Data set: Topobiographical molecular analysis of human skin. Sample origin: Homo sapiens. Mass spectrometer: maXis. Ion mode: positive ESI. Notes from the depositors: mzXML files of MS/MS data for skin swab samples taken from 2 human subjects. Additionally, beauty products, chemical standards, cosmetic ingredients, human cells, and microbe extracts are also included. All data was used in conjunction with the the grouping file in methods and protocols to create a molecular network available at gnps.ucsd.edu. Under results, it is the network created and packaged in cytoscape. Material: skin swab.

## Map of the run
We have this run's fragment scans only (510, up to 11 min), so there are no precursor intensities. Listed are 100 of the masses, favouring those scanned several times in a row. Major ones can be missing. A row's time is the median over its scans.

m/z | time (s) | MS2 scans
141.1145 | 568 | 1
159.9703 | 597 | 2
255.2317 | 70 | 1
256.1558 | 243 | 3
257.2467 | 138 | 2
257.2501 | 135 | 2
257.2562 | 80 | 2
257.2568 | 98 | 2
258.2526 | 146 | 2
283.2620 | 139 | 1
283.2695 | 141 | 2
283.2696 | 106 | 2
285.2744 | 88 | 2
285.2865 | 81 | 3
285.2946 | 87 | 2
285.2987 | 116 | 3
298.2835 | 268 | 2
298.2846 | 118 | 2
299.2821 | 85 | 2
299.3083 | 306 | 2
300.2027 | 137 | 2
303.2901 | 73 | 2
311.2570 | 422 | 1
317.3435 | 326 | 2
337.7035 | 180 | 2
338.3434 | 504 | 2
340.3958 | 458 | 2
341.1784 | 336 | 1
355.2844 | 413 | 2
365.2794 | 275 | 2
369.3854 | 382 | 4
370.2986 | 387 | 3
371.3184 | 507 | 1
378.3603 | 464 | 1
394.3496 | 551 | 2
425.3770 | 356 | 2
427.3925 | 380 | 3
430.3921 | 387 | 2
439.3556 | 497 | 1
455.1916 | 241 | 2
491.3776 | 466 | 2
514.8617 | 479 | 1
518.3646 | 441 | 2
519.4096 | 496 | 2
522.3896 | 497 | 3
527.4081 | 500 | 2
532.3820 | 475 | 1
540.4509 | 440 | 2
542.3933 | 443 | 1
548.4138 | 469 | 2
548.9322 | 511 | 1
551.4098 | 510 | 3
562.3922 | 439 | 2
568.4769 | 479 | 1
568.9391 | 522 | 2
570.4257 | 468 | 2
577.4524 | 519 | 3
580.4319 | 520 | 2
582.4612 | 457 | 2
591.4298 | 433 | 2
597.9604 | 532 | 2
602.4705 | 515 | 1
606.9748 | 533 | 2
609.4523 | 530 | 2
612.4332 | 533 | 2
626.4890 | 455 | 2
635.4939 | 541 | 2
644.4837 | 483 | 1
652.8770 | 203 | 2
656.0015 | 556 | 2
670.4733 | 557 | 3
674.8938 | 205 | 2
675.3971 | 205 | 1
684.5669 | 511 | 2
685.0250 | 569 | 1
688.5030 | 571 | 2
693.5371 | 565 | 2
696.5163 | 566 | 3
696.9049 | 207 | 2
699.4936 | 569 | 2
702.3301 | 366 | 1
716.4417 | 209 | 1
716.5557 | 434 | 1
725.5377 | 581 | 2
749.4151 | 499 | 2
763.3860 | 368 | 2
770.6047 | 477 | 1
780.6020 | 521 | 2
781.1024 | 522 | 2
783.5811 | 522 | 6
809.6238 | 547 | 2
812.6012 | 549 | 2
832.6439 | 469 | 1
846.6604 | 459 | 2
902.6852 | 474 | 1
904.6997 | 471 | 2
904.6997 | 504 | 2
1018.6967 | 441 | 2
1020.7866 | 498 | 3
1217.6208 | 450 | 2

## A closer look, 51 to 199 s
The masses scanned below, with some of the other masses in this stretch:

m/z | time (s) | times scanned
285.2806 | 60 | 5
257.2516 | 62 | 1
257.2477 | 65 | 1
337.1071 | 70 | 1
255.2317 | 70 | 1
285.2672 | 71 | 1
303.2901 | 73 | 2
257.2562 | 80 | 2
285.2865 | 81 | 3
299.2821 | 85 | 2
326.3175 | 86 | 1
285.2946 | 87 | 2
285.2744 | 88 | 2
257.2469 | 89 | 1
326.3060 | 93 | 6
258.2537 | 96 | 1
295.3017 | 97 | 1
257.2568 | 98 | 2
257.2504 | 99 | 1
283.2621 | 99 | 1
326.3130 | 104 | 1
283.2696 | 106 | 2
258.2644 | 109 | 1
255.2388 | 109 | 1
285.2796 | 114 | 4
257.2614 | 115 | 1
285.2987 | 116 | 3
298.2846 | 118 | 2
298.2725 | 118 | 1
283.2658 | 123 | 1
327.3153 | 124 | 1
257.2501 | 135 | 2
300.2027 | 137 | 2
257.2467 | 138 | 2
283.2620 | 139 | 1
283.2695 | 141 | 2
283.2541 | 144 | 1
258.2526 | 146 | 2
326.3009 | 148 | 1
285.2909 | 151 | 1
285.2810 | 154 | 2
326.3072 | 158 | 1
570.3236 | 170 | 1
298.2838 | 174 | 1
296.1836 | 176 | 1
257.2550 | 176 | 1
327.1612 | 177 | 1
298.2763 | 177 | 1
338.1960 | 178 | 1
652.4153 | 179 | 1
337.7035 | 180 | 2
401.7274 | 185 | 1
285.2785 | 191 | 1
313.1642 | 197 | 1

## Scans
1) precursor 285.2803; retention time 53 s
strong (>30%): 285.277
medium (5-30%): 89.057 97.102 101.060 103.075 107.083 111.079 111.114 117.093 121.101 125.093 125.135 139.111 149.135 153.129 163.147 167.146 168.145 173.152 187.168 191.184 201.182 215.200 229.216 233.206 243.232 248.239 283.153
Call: A weak lead: FA 18:0, C18H36O2, [M+H]+.

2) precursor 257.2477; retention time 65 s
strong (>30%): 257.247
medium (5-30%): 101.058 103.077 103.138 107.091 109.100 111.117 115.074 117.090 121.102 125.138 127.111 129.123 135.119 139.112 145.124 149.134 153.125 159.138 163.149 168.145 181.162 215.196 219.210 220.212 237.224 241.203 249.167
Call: Ion formula C16H33O2+; adduct and structure open.

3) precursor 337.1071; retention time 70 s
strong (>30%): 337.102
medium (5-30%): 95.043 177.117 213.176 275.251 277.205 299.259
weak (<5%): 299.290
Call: Ion formula probably C18H18NaO5+. Another ion of the same compound would help confirm this.

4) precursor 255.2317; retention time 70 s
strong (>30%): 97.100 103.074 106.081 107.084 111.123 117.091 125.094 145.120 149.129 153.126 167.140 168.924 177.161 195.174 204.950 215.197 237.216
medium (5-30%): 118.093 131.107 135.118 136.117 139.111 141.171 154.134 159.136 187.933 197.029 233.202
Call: Ion formula probably C16H31O2+.
Peaks:
- m/z 215.197 C13H27O2+ (C3H4 lost)
- m/z 195.174 C13H23O+ (C3H8O lost)
- m/z 177.161 C13H21+
- m/z 167.140 C11H19O+ (C5H12O lost)
- m/z 159.136 C9H19O2+ (C7H12 lost)
- m/z 153.126 C10H17O+ (C6H14O lost)
- m/z 145.120 C8H17O2+ (C8H14 lost)
- m/z 139.111 C9H15O+ (C7H16O lost)
- m/z 135.118 C10H15+
- m/z 131.107 C7H15O2+ (C9H16 lost)
- m/z 125.094 C8H13O+ (C8H18O lost)
- m/z 117.091 C6H13O2+ (C10H18 lost)
- m/z 107.084 C8H11+
- m/z 103.074 C5H11O2+ (C11H20 lost)
- m/z 97.100 C7H13+ (C9H18O2 lost)

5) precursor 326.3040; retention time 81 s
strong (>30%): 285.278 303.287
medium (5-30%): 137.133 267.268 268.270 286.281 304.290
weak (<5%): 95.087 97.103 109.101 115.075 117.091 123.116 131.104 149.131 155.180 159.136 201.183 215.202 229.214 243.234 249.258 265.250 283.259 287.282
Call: Ion formula probably C20H40NO2+. This scan alone may not settle the call.
Peaks:
- m/z 285.278 C18H37O2+ (C2H3N lost)
- m/z 267.268 C18H35O+ (C2H5NO lost)
- m/z 137.133 C10H17+ (C10H23NO2 lost)
- m/z 109.101 C8H13+

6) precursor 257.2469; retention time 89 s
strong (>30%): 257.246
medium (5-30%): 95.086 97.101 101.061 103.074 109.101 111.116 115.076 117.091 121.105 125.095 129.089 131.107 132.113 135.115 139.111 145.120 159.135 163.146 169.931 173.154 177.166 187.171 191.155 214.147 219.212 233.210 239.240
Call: Ion formula probably C16H33O2+.
Peaks:
- m/z 257.246 precursor
- m/z 173.154 C10H21O2+ (C6H12 lost)
- m/z 159.135 C9H19O2+ (C7H14 lost)
- m/z 145.120 C8H17O2+ (C8H16 lost)
- m/z 139.111 C9H15O+
- m/z 135.115 C10H15+
- m/z 131.107 C7H15O2+ (C9H18 lost)
- m/z 129.089 C7H13O2+ (C9H20 lost)
- m/z 125.095 C8H13O+
- m/z 117.091 C6H13O2+ (C10H20 lost)
- m/z 115.076 C6H11O2+ (C10H22 lost)
- m/z 111.116 C8H15+ (C8H18O2 lost)
- m/z 109.101 C8H13+
- m/z 103.074 C5H11O2+ (C11H22 lost)
- m/z 101.061 C5H9O2+ (C11H24 lost)
- m/z 97.101 C7H13+ (C9H20O2 lost)
- m/z 95.086 C7H11+

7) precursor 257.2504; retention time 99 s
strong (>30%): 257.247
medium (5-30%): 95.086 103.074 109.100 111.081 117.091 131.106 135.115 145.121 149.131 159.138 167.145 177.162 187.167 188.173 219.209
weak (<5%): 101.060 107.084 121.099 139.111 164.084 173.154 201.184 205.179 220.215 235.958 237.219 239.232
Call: Ion formula probably C16H33O2+.
Candidates for C16H32O2 [M+H]+, with the chance of each:
- Methyl pentadecanoate, CCCCCCCCCCCCCCC(=O)OC (12%)
- something else (88%)
Peaks:
- m/z 257.247 precursor
- m/z 201.184 C12H25O2+ (C4H8 lost)
- m/z 187.167 C11H23O2+ (C5H10 lost)
- m/z 177.162 C13H21+
- m/z 173.154 C10H21O2+ (C6H12 lost)
- m/z 159.138 C9H19O2+ (C7H14 lost)
- m/z 145.121 C8H17O2+ (C8H16 lost)
- m/z 139.111 C9H15O+
- m/z 135.115 C10H15+
- m/z 131.106 C7H15O2+ (C9H18 lost)
- m/z 121.099 C9H13+
- m/z 117.091 C6H13O2+ (C10H20 lost)
- m/z 111.081 C7H11O+
- m/z 109.100 C8H13+
- m/z 107.084 C8H11+
- m/z 103.074 C5H11O2+ (C11H22 lost)
- m/z 101.060 C5H9O2+ (C11H24 lost)
- m/z 95.086 C7H11+

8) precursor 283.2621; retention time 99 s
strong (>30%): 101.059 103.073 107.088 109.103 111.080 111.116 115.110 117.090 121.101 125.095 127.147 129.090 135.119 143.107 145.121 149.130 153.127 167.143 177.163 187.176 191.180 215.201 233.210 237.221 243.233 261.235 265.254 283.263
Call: Ion formula C18H35O2+; adduct and structure open.
Peaks:
- m/z 283.263 precursor
- m/z 265.254 C18H33O+ (H2O lost)
- m/z 243.233 C15H31O2+ (C3H4 lost)
- m/z 237.221 C16H29O+ (C2H6O lost)
- m/z 215.201 C13H27O2+ (C5H8 lost)
- m/z 167.143 C11H19O+ (C7H16O lost)
- m/z 153.127 C10H17O+ (C8H18O lost)
- m/z 145.121 C8H17O2+ (C10H18 lost)
- m/z 143.107 C8H15O2+ (C10H20 lost)
- m/z 129.090 C7H13O2+ (C11H22 lost)
- m/z 127.147 C9H19+ (C9H16O2 lost)
- m/z 125.095 C8H13O+ (C10H22O lost)
- m/z 121.101 C9H13+
- m/z 117.090 C6H13O2+ (C12H22 lost)
- m/z 115.110 C7H15O+ (C11H20O lost)
- m/z 111.116 C8H15+ (C10H20O2 lost)
- m/z 111.080 C7H11O+ (C11H24O lost)
- m/z 103.073 C5H11O2+ (C13H24 lost)
- m/z 101.059 C5H9O2+ (C13H26 lost)

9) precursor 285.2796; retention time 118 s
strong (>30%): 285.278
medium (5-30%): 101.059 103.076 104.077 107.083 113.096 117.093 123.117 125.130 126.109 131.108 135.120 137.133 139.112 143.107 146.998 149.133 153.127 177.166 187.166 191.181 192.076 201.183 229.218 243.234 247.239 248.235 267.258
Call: Ion formula C18H37O2+; adduct and structure open.

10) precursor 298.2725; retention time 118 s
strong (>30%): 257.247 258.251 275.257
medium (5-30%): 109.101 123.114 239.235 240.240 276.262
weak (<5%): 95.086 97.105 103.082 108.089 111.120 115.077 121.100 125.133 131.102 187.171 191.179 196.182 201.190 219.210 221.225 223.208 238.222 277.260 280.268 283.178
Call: Ion formula probably C18H36NO2+. This scan alone may not settle the call.
Peaks:
- m/z 257.247 C16H33O2+ (C2H3N lost)
- m/z 239.235 C16H31O+ (C2H5NO lost)
- m/z 221.225 C16H29+ (C2H7NO2 lost)
- m/z 125.133 C9H17+ (C9H19NO2 lost)
- m/z 109.101 C8H13+ (C10H23NO2 lost)
- m/z 95.086 C7H11+

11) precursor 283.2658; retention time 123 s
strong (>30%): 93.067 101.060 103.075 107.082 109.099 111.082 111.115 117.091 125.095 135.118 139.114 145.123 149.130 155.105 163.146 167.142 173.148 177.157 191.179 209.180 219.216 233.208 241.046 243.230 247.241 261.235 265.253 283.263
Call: Ion formula probably C18H35O2+.

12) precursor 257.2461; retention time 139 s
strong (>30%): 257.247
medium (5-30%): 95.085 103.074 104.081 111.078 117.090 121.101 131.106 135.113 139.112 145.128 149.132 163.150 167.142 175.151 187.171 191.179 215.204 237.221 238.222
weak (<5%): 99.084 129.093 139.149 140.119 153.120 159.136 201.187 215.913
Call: Ion formula probably C16H33O2+.

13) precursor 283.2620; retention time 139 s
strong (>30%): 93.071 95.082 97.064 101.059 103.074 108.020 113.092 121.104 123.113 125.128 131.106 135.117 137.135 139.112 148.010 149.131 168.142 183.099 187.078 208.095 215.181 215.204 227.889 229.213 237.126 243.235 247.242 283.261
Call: Ion formula probably C18H35O2+.

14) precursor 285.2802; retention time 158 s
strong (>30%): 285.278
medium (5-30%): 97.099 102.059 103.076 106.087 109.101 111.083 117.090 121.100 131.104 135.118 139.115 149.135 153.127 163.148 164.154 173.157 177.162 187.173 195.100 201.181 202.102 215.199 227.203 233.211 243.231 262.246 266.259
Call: Tentatively Methyl heptadecanoate, CCCCCCCCCCCCCCCCC(=O)OC or a related isomer (C18H36O2, [M+H]+).

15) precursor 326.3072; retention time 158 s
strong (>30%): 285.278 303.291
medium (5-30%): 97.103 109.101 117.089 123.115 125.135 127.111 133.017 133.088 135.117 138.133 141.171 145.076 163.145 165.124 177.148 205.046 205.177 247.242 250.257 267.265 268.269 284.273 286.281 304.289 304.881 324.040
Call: Ion formula probably C20H40NO2+.
Peaks:
- m/z 285.278 C18H37O2+ (C2H3N lost)
- m/z 267.265 C18H35O+ (C2H5NO lost)
- m/z 247.242 C18H31+
- m/z 135.117 C10H15+
- m/z 127.111 C8H15O+ (C12H25NO lost)
- m/z 123.115 C9H15+
- m/z 117.089 C6H13O2+
- m/z 109.101 C8H13+

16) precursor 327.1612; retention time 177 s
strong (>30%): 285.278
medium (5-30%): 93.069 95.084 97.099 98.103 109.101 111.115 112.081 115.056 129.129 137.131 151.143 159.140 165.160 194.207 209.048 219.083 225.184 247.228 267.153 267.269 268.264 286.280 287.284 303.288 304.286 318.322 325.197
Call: Ion formula C20H23O4+; adduct and structure open. This scan alone may not settle the call. Some main peaks are unassigned, so the spectrum may be mixed.

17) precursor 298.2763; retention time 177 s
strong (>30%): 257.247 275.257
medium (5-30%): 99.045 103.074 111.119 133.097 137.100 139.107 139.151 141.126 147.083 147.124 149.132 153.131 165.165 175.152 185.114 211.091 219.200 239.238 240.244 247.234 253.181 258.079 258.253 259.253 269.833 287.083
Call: Ion formula probably C18H36NO2+. This scan alone may not settle the call.
Peaks:
- m/z 257.247 C16H33O2+ (C2H3N lost)
- m/z 239.238 C16H31O+ (C2H5NO lost)
- m/z 149.132 C11H17+
- m/z 141.126 C9H17O+ (C9H19NO lost)
- m/z 103.074 C5H11O2+ (C13H25N lost)
- m/z 99.045 C5H7O2+ (C13H29N lost)

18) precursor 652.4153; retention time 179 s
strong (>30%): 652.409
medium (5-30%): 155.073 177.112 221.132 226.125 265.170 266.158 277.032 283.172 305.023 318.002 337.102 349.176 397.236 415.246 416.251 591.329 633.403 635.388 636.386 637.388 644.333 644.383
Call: Ion formula probably C28H62NO15+. This scan alone may not settle the call.

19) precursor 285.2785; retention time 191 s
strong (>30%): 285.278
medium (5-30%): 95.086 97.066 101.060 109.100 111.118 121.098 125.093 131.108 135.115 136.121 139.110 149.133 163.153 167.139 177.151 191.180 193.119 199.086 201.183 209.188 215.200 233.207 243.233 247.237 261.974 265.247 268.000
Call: Ion formula probably C18H37O2+.

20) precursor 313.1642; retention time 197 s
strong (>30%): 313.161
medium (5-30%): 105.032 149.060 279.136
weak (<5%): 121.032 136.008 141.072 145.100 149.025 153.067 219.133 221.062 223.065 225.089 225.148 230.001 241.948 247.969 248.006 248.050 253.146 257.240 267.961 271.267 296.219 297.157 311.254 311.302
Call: Ion formula probably C14H26NaO6+. Another ion of the same compound would help confirm this.

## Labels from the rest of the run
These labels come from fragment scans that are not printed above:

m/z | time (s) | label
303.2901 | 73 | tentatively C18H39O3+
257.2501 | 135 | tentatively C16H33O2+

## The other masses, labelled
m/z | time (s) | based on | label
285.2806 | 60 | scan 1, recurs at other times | tentatively FA 18:0, C18H36O2 [M+H]+ (perhaps background, or a peak's tail)
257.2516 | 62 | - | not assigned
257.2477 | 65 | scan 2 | probably C16H33O2+
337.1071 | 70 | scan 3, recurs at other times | tentatively C18H18NaO5+ (perhaps background, or a peak's tail)
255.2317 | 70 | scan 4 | tentatively C16H31O2+
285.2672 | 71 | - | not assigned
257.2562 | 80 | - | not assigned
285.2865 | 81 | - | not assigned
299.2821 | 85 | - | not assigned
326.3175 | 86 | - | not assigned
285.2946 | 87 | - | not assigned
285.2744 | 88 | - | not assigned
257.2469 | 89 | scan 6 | tentatively C16H33O2+
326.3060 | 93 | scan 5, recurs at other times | tentatively C20H40NO2+ (perhaps background, or a peak's tail)
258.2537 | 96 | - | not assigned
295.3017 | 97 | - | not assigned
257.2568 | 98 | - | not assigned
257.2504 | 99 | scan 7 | tentatively C16H33O2+
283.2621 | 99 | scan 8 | C18H35O2+
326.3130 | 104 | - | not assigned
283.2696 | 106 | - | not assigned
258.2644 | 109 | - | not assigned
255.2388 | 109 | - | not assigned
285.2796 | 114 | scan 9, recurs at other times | probably C18H37O2+ (perhaps background, or a peak's tail)
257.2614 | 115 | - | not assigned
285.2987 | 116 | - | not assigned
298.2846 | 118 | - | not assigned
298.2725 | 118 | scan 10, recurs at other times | tentatively C18H36NO2+ (perhaps background, or a peak's tail)
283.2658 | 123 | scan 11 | tentatively C18H35O2+
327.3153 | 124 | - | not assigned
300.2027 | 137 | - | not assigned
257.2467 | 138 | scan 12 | tentatively C16H33O2+
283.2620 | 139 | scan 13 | tentatively C18H35O2+
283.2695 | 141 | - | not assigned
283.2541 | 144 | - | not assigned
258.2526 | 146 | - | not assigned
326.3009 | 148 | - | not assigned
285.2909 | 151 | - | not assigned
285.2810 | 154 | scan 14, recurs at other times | tentatively Methyl heptadecanoate or an isomer, C18H36O2 [M+H]+, often an added standard (perhaps background, or a peak's tail)
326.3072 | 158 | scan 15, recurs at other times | tentatively C20H40NO2+ (perhaps background, or a peak's tail)
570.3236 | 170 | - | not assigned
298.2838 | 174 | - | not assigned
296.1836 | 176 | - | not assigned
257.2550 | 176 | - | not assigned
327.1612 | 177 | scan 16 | probably C20H23O4+ (the spectrum may be mixed)
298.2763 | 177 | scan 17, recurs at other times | tentatively C18H36NO2+ (perhaps background, or a peak's tail)
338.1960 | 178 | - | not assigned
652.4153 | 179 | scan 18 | tentatively C28H62NO15+
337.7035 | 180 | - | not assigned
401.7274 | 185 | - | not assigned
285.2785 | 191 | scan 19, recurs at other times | tentatively C18H37O2+ (perhaps background, or a peak's tail)
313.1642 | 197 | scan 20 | tentatively C14H26NaO6+